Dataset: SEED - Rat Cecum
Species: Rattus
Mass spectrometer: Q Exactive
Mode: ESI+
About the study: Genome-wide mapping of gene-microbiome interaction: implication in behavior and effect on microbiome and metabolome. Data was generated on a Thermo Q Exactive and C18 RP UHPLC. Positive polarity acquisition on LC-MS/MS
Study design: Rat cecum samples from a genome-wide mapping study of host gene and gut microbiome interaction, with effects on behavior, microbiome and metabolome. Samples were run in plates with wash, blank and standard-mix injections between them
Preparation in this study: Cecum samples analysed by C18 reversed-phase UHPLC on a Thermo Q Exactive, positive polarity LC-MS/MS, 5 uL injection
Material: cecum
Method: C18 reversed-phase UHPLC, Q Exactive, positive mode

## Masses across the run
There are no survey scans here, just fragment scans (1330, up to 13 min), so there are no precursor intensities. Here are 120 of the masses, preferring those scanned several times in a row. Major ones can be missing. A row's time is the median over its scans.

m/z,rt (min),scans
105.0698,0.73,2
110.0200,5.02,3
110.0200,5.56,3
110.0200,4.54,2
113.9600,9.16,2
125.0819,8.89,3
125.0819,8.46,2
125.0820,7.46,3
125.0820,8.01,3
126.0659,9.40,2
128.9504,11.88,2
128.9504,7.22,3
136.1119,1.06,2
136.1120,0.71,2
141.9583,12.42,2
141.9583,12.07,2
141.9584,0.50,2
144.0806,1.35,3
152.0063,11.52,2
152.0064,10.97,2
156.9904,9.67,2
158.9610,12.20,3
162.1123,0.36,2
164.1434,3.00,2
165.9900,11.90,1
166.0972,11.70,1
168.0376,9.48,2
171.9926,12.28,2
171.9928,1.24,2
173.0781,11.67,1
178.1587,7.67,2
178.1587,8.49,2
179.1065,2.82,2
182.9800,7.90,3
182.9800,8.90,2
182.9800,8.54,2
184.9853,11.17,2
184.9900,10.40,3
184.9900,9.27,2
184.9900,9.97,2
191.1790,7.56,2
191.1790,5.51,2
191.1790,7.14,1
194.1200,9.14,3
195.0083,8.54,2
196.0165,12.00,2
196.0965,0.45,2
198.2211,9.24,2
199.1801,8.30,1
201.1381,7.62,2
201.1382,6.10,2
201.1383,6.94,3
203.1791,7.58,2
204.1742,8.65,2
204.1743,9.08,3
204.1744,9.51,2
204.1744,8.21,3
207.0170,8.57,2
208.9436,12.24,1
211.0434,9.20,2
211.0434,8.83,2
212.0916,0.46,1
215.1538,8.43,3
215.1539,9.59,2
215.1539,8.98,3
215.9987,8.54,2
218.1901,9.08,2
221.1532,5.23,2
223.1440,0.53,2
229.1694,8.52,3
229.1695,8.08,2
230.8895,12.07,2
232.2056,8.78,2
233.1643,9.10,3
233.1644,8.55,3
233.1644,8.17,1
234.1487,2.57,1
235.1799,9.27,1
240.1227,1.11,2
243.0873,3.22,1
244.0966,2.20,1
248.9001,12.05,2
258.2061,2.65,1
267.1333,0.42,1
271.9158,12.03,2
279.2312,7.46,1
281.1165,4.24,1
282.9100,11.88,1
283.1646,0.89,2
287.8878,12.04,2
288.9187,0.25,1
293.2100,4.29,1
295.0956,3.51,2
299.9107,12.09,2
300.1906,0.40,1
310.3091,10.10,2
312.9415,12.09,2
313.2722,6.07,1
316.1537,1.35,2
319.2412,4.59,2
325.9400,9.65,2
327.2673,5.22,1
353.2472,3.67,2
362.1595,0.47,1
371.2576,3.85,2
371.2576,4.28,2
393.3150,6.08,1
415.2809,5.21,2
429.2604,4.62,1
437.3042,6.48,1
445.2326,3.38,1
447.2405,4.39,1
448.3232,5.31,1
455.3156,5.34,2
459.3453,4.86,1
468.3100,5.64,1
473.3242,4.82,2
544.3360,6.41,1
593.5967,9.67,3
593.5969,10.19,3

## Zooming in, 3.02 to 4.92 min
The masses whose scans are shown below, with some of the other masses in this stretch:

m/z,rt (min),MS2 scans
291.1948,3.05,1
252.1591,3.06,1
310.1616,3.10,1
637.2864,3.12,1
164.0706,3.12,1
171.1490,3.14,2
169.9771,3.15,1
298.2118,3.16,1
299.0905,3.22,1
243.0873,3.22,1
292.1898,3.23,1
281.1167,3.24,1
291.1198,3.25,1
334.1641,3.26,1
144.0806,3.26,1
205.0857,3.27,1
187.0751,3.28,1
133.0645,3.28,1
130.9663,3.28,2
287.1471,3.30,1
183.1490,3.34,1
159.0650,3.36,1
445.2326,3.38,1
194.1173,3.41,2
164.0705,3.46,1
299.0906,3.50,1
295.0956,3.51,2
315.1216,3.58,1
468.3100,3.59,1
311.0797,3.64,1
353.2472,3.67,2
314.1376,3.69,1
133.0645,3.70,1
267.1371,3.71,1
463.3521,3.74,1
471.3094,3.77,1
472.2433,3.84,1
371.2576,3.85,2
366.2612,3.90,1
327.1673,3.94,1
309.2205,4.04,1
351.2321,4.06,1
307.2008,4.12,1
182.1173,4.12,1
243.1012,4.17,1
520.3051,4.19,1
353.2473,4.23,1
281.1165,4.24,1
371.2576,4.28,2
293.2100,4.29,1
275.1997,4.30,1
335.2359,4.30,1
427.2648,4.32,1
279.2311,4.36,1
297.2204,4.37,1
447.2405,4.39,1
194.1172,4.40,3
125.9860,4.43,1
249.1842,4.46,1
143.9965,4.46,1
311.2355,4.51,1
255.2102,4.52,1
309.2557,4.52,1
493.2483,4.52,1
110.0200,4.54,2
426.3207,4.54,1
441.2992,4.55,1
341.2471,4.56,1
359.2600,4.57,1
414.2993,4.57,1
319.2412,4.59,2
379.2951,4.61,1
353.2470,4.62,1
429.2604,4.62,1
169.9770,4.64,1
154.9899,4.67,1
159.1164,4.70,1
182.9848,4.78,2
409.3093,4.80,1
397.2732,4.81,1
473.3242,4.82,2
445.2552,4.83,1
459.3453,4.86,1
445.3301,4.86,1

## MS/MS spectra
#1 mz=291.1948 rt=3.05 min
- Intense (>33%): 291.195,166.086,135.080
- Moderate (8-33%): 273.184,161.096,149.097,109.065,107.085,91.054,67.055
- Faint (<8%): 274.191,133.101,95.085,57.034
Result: Best ion formula, uncertain: C18H27O3+.
Peaks: 291.195: C18H27O3+ precursor | 273.184: C18H25O2+ (loss of H2O) | 161.096: C11H13O+ (loss of C7H14O2) | 149.097: C10H13O+ (loss of C8H14O2) | 135.080: C9H11O+ (loss of C9H16O2) | 133.101: C10H13+ (loss of C8H14O3) | 109.065: C7H9O+ (loss of C11H18O2) | 107.085: C8H11+ (loss of C10H16O3) | 95.085: C7H11+ (loss of C11H16O3) | 91.054: C7H7+ | 67.055: C5H7+ | 57.034: C3H5O+

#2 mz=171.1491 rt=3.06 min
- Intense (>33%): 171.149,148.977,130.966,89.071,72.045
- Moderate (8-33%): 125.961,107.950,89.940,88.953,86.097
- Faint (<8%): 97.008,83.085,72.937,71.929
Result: Best ion formula, uncertain: C9H19N2O+. Much of the strong signal is not assigned to this ion.

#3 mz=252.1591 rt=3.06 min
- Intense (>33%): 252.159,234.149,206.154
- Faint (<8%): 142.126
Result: C14H22NO3+; most likely C14H21NO3 as [M+H]+. No structure assigned.
Peaks: 252.159: C14H22NO3+ precursor | 234.149: C14H20NO2+ (loss of H2O) | 206.154: C13H20NO+ (loss of CH2O2)
Structure candidates for C14H21NO3 [M+H]+, most likely first: CCN1C(=O)C2C3CC4C(OC1(C(C)C)C42)C3O: 0.05 | 8-(5-hydroxy-6-methyl-2-pyridinyl)octanoic acid, Cc1nc(CCCCCCCC(=O)O)ccc1O: 0.03 | CCCCN1CCC2C=CCC(C(=O)O)C2C1=O: 0.03 | other: 0.89

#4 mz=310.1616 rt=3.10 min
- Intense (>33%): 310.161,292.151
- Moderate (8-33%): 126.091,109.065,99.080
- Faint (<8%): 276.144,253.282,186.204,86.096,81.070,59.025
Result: Best ion formula, uncertain: C14H25NNaO5+.
Peaks: 310.161: C14H25NNaO5+ precursor | 292.151: C14H23NNaO4+ (loss of H2O) | 126.091: C7H12NO+ (loss of C7H13NaO4) | 109.065: C7H9O+ | 99.080: C6H11O+ | 86.096: C5H12N+ | 81.070: C6H9+

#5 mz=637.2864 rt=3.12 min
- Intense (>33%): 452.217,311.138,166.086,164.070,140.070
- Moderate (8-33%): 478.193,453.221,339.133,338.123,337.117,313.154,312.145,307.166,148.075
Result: Best ion formula, uncertain: C33H41N4O9+. A better scan would help confirm this.
Peaks: 478.193: C23H30N2O9+• | 452.217: C25H30N3O5+ (loss of C8H11NO4) | 339.133: C19H19N2O4+ | 337.117: C19H17N2O4+ | 313.154: C18H21N2O3+ | 311.138: C18H19N2O3+ | 166.086: C9H12NO2+ | 164.070: C9H10NO2+ | 148.075: C9H10NO+ | 140.070: C7H10NO2+

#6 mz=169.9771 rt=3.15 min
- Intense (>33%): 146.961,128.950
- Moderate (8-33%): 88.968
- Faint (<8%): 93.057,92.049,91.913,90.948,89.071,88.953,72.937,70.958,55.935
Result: Reads as inorganic or metal-containing ion.

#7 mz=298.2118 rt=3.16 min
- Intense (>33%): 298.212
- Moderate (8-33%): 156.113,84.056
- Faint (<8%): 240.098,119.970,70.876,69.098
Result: Small ions: 156.113 C7H14N3O+, 84.056 C3H6N3+. Tentative formulas, best first: C15H28N3O3+, score 0.19.

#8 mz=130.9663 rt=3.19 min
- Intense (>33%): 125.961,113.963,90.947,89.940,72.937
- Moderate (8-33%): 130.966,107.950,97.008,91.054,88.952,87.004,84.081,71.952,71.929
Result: Reads as inorganic or metal-containing ion.

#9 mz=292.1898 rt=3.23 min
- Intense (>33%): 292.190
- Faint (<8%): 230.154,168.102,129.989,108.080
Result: C17H26NO3+; most likely C17H25NO3 as [M+H]+. No structure assigned.
Peaks: 292.190: C17H26NO3+ precursor | 230.154: C15H20NO+ (loss of C2H6O2) | 168.102: C9H14NO2+ (loss of C8H12O) | 108.080: C7H10N+ (loss of C10H16O3)

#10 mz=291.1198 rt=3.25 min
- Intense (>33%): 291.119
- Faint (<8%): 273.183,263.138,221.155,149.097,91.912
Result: Best ion formula, uncertain: C14H20NaO5+. A better scan would help confirm this.

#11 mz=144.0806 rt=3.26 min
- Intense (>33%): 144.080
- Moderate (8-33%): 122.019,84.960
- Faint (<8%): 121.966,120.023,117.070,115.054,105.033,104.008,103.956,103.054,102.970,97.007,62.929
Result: Ion formula C10H10N+; adduct and structure open. Possibly formed in the source.

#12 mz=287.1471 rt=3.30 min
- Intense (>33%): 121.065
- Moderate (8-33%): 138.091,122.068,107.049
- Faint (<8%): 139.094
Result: Best ion formula, uncertain: C17H20NO3+. The selected precursor is its M+1 isotope peak.

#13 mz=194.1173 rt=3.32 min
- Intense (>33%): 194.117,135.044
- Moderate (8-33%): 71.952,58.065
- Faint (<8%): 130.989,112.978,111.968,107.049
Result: C11H16NO2+; most likely C11H16NO2 as [M]+. No structure assigned.
Peaks: 194.117: C11H16NO2+ precursor | 135.044: C8H7O2+ (loss of C3H9N) | 58.065: C3H8N+ (loss of C8H8O2)
Structure candidates for C11H16NO2 [M]+, most likely first: (4-carboxyphenyl)methyl-trimethylazanium, C[N+](C)(C)Cc1ccc(C(=O)O)cc1: 0.48 | (3-carboxyphenyl)methyl-trimethylazanium, C[N+](C)(C)Cc1cccc(C(=O)O)c1: 0.03 | other: 0.49

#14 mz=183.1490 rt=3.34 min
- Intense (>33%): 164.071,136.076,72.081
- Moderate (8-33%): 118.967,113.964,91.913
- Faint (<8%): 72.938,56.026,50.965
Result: Ion formula C10H19N2O+; adduct and structure open. Much of the strong signal is not assigned to this ion.

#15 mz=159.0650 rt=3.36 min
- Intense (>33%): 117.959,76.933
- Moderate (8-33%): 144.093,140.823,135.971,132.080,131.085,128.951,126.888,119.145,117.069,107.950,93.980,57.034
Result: Best ion formula, uncertain: C7H11O4+. A better scan would help confirm this.

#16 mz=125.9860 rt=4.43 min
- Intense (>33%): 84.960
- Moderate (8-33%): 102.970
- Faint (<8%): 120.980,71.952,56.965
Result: Likely calcium adduct ion: CaC3H4NO2+.

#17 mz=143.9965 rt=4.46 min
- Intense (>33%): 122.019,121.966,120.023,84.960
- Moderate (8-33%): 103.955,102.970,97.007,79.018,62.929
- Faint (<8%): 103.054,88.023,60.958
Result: Reads as inorganic or metal-containing ion. A better scan would help confirm this.

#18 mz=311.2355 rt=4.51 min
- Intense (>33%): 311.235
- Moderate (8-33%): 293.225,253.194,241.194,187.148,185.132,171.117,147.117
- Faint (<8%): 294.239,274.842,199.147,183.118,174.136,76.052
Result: Best ion formula, uncertain: C22H31O+. A better scan would help confirm this.
Peaks: 311.235: C22H31O+ precursor | 293.225: C22H29+ (loss of H2O) | 253.194: C19H25+ (loss of C3H6O) | 241.194: C18H25+ (loss of C4H6O) | 199.147: C15H19+ (loss of C7H12O) | 187.148: C14H19+ (loss of C8H12O) | 185.132: C14H17+ (loss of C8H14O) | 171.117: C13H15+ (loss of C9H16O) | 147.117: C11H15+ (loss of C11H16O)
Structure candidates for C22H32O2 [M+H-H2O]+, most likely first: CC12CCC(O)CC1CCC1C2CCC23CC=CC(=O)C2CCC13: 0.12 | CC12CCC(O)CC1CCC1C2CCC23C=CC(=O)CC2CCC13: 0.10 | CC12CCC(O)CC1CCC1C2CCC23CC(=O)C=CC2CCC13: 0.03 | other: 0.75

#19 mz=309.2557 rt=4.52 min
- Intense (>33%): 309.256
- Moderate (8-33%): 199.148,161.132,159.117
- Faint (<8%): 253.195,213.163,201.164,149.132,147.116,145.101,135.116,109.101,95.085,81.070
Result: Best ion formula, uncertain: C23H33+. This ion alone may not settle the call.
Peaks: 309.256: C23H33+ precursor | 253.195: C19H25+ (loss of C4H8) | 213.163: C16H21+ (loss of C7H12) | 201.164: C15H21+ (loss of C8H12) | 199.148: C15H19+ (loss of C8H14) | 161.132: C12H17+ (loss of C11H16) | 159.117: C12H15+ (loss of C11H18) | 149.132: C11H17+ (loss of C12H16) | 147.116: C11H15+ (loss of C12H18) | 145.101: C11H13+ (loss of C12H20) | 135.116: C10H15+ (loss of C13H18) | 109.101: C8H13+ | 95.085: C7H11+ | 81.070: C6H9+

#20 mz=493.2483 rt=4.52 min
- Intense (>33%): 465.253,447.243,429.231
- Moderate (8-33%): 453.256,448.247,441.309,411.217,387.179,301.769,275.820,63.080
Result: Precursor loses CO to 465.253, CH2O2 to 447.243. Tentative formulas, best first: C27H38N2NaO3S+, score 0.14.

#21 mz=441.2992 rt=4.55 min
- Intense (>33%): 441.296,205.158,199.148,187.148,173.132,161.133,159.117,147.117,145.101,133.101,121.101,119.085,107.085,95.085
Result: Small ions: 173.132 C13H17+, 159.117 C12H15+, 147.117 C11H15+, 145.101 C11H13+, 133.101 C10H13+, 121.101 C9H13+, 119.085 C9H11+, 107.085 C8H11+, 95.085 C7H11+.

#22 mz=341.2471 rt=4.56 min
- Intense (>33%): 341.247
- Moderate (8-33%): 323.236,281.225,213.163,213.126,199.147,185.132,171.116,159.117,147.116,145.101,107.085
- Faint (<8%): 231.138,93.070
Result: C23H33O2+; most likely C23H36O4 as [M+H-2H2O]+. No structure assigned.
Peaks: 341.247: C23H33O2+ precursor | 323.236: C23H31O+ (loss of H2O) | 231.138: C15H19O2+ (loss of C8H14) | 213.163: C16H21+ (loss of C7H12O2) | 213.126: C15H17O+ (loss of C8H16O) | 199.147: C15H19+ (loss of C8H14O2) | 185.132: C14H17+ (loss of C9H16O2) | 171.116: C13H15+ (loss of C10H18O2) | 159.117: C12H15+ (loss of C11H18O2) | 147.116: C11H15+ (loss of C12H18O2) | 145.101: C11H13+ (loss of C12H20O2) | 107.085: C8H11+ | 93.070: C7H9+
Structure candidates for C23H36O4 [M+H-2H2O]+, most likely first: CC(CC(=O)O)C1CCC2C3C=CC4CC(O)CCC4(C)C3CC(O)C12C: 0.08 | CC(CC(=O)O)C1C=CC2C3C(O)CC4CC(O)CCC4(C)C3CCC12C (in silico): 0.03 | other: 0.89

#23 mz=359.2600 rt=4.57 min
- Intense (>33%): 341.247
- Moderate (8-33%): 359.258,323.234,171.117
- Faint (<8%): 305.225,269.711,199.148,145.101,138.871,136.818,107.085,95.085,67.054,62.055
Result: Small ions: 145.101 C11H13+, 107.085 C8H11+, 67.054 C5H7+.

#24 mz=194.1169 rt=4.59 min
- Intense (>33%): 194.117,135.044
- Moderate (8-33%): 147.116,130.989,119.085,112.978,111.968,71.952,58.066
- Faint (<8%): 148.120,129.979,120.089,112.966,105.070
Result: C11H16NO2+; most likely C11H16NO2 as [M]+. No structure assigned.
Peaks: 194.117: C11H16NO2+ precursor | 135.044: C8H7O2+ (loss of C3H9N) | 119.085: C9H11+ (loss of C2H5NO2) | 105.070: C8H9+ (loss of C3H7NO2) | 58.066: C3H8N+ (loss of C8H8O2)
Structure candidates for C11H16NO2 [M]+, most likely first: (4-carboxyphenyl)methyl-trimethylazanium, C[N+](C)(C)Cc1ccc(C(=O)O)cc1: 0.48 | (3-carboxyphenyl)methyl-trimethylazanium, C[N+](C)(C)Cc1cccc(C(=O)O)c1: 0.03 | other: 0.49

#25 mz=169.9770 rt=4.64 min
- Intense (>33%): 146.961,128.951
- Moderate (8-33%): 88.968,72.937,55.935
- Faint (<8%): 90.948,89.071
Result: Reads as inorganic or metal-containing ion.

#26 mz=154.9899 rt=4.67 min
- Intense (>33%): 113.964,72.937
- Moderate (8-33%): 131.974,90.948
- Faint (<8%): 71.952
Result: Reads as inorganic or metal-containing ion.

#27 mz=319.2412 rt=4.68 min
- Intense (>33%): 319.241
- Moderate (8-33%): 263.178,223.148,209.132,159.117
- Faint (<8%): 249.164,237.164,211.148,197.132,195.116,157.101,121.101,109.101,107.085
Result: Best ion formula, uncertain: C24H31+.
Peaks: 319.241: C24H31+ precursor | 263.178: C20H23+ (loss of C4H8) | 249.164: C19H21+ (loss of C5H10) | 237.164: C18H21+ (loss of C6H10) | 223.148: C17H19+ (loss of C7H12) | 211.148: C16H19+ (loss of C8H12) | 209.132: C16H17+ (loss of C8H14) | 197.132: C15H17+ (loss of C9H14) | 195.116: C15H15+ (loss of C9H16) | 159.117: C12H15+ (loss of C12H16) | 157.101: C12H13+ (loss of C12H18) | 121.101: C9H13+ (loss of C15H18) | 109.101: C8H13+ | 107.085: C8H11+

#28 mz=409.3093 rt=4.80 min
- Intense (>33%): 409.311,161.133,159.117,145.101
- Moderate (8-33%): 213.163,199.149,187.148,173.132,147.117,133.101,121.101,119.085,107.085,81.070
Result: Ion formula C28H41O2+; adduct and structure open. A better scan would help confirm this.
Peaks: 409.311: C28H41O2+ precursor | 213.163: C16H21+ (loss of C12H20O2) | 199.149: C15H19+ | 187.148: C14H19+ | 173.132: C13H17+ | 161.133: C12H17+ | 159.117: C12H15+ | 147.117: C11H15+ | 145.101: C11H13+ | 133.101: C10H13+ | 121.101: C9H13+ | 119.085: C9H11+ | 107.085: C8H11+ | 81.070: C6H9+

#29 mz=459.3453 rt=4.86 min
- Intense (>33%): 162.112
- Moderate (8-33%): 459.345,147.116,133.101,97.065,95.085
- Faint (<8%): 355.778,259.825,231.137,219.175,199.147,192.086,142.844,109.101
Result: Best ion formula, uncertain: C29H47O4+. A better scan would help confirm this. Much of the strong signal is not assigned to this ion.

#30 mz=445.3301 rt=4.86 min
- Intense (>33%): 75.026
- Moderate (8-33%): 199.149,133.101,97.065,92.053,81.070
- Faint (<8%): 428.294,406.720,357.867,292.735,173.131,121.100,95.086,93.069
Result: Ion formula C28H45O4+; adduct and structure open. A better scan would help confirm this. Much of the strong signal is not assigned to this ion.

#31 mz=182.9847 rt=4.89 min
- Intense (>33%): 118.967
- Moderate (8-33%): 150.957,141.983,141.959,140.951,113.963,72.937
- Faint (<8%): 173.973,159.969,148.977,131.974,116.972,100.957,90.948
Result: Reads as inorganic or metal-containing ion.

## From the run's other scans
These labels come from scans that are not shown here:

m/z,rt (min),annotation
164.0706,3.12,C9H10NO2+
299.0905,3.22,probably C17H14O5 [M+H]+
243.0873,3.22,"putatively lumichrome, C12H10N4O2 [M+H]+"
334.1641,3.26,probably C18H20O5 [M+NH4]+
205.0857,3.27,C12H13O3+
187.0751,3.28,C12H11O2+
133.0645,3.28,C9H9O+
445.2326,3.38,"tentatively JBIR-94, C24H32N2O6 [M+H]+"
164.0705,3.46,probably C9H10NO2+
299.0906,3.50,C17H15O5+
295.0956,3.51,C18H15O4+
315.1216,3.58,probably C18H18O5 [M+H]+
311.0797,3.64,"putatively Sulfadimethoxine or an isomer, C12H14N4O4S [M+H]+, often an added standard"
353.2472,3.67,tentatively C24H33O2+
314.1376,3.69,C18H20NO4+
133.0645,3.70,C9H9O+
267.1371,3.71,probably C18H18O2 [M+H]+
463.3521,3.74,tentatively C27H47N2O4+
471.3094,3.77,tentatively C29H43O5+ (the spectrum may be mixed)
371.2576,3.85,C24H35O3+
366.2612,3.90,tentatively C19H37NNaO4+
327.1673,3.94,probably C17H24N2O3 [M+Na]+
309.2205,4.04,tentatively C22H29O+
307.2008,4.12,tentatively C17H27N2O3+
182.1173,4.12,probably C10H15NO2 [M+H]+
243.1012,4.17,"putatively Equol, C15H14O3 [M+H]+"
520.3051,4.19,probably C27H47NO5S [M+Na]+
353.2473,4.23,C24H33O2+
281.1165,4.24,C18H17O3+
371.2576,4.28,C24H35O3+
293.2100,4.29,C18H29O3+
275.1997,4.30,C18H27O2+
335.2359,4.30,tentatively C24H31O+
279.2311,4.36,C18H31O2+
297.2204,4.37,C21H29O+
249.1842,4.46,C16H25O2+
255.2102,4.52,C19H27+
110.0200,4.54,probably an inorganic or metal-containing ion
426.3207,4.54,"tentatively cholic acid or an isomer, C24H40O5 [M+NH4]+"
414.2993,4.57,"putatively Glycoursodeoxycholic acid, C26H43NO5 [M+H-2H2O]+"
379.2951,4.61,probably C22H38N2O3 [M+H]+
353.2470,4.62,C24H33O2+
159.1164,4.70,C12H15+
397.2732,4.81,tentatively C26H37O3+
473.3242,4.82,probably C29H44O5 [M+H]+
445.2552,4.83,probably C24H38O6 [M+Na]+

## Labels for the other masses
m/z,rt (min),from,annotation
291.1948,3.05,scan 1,tentatively C18H27O3+
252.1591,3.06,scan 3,probably C14H21NO3 [M+H]+
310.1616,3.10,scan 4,tentatively C14H25NNaO5+
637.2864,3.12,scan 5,tentatively C33H41N4O9+
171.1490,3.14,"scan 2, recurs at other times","tentatively C9H19N2O+ (the spectrum may be mixed) (perhaps background, or a peak's tail)"
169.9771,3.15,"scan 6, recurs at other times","probably an inorganic or metal-containing ion (perhaps background, or a peak's tail)"
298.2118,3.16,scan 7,unknown
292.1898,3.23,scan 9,probably C17H25NO3 [M+H]+
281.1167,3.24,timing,probably [M+H-2H2O]+ of the molecule that gives 334.1641 (C18H20O5)
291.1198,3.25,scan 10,tentatively C14H20NaO5+
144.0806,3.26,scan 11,probably C10H10N+
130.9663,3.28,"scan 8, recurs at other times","probably an inorganic or metal-containing ion (perhaps background, or a peak's tail)"
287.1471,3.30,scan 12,perhaps an isotope peak of C17H20NO3+
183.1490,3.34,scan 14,probably C10H19N2O+ (the spectrum may be mixed)
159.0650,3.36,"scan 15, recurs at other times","tentatively C7H11O4+ (perhaps background, or a peak's tail)"
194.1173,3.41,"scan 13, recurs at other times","probably C11H16NO2 [M]+ (perhaps background, or a peak's tail)"
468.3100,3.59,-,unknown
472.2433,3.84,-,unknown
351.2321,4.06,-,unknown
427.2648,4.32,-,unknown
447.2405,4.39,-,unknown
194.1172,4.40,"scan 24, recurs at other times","probably C11H16NO2 [M]+ (perhaps background, or a peak's tail)"
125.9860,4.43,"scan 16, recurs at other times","probably a calcium adduct ion (perhaps background, or a peak's tail)"
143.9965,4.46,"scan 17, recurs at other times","probably an inorganic or metal-containing ion (perhaps background, or a peak's tail)"
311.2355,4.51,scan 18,tentatively C22H31O+
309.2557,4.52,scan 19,tentatively C23H33+
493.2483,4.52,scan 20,unknown
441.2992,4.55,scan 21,unknown
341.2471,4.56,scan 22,probably C23H36O4 [M+H-2H2O]+
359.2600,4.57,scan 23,unknown
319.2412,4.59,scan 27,tentatively C24H31+
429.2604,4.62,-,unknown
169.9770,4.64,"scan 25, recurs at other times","probably an inorganic or metal-containing ion (perhaps background, or a peak's tail)"
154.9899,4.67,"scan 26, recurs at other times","probably an inorganic or metal-containing ion (perhaps background, or a peak's tail)"
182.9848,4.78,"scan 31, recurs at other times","probably an inorganic or metal-containing ion (perhaps background, or a peak's tail)"
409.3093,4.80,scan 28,probably C28H41O2+
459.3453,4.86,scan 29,tentatively C29H47O4+ (the spectrum may be mixed)
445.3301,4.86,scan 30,probably C28H45O4+ (the spectrum may be mixed)

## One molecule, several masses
- At 3.26 min, 2 masses probably come from one molecule, C18H20O5: 334.1641 [M+NH4]+ and 281.1167 [M+H-2H2O]+.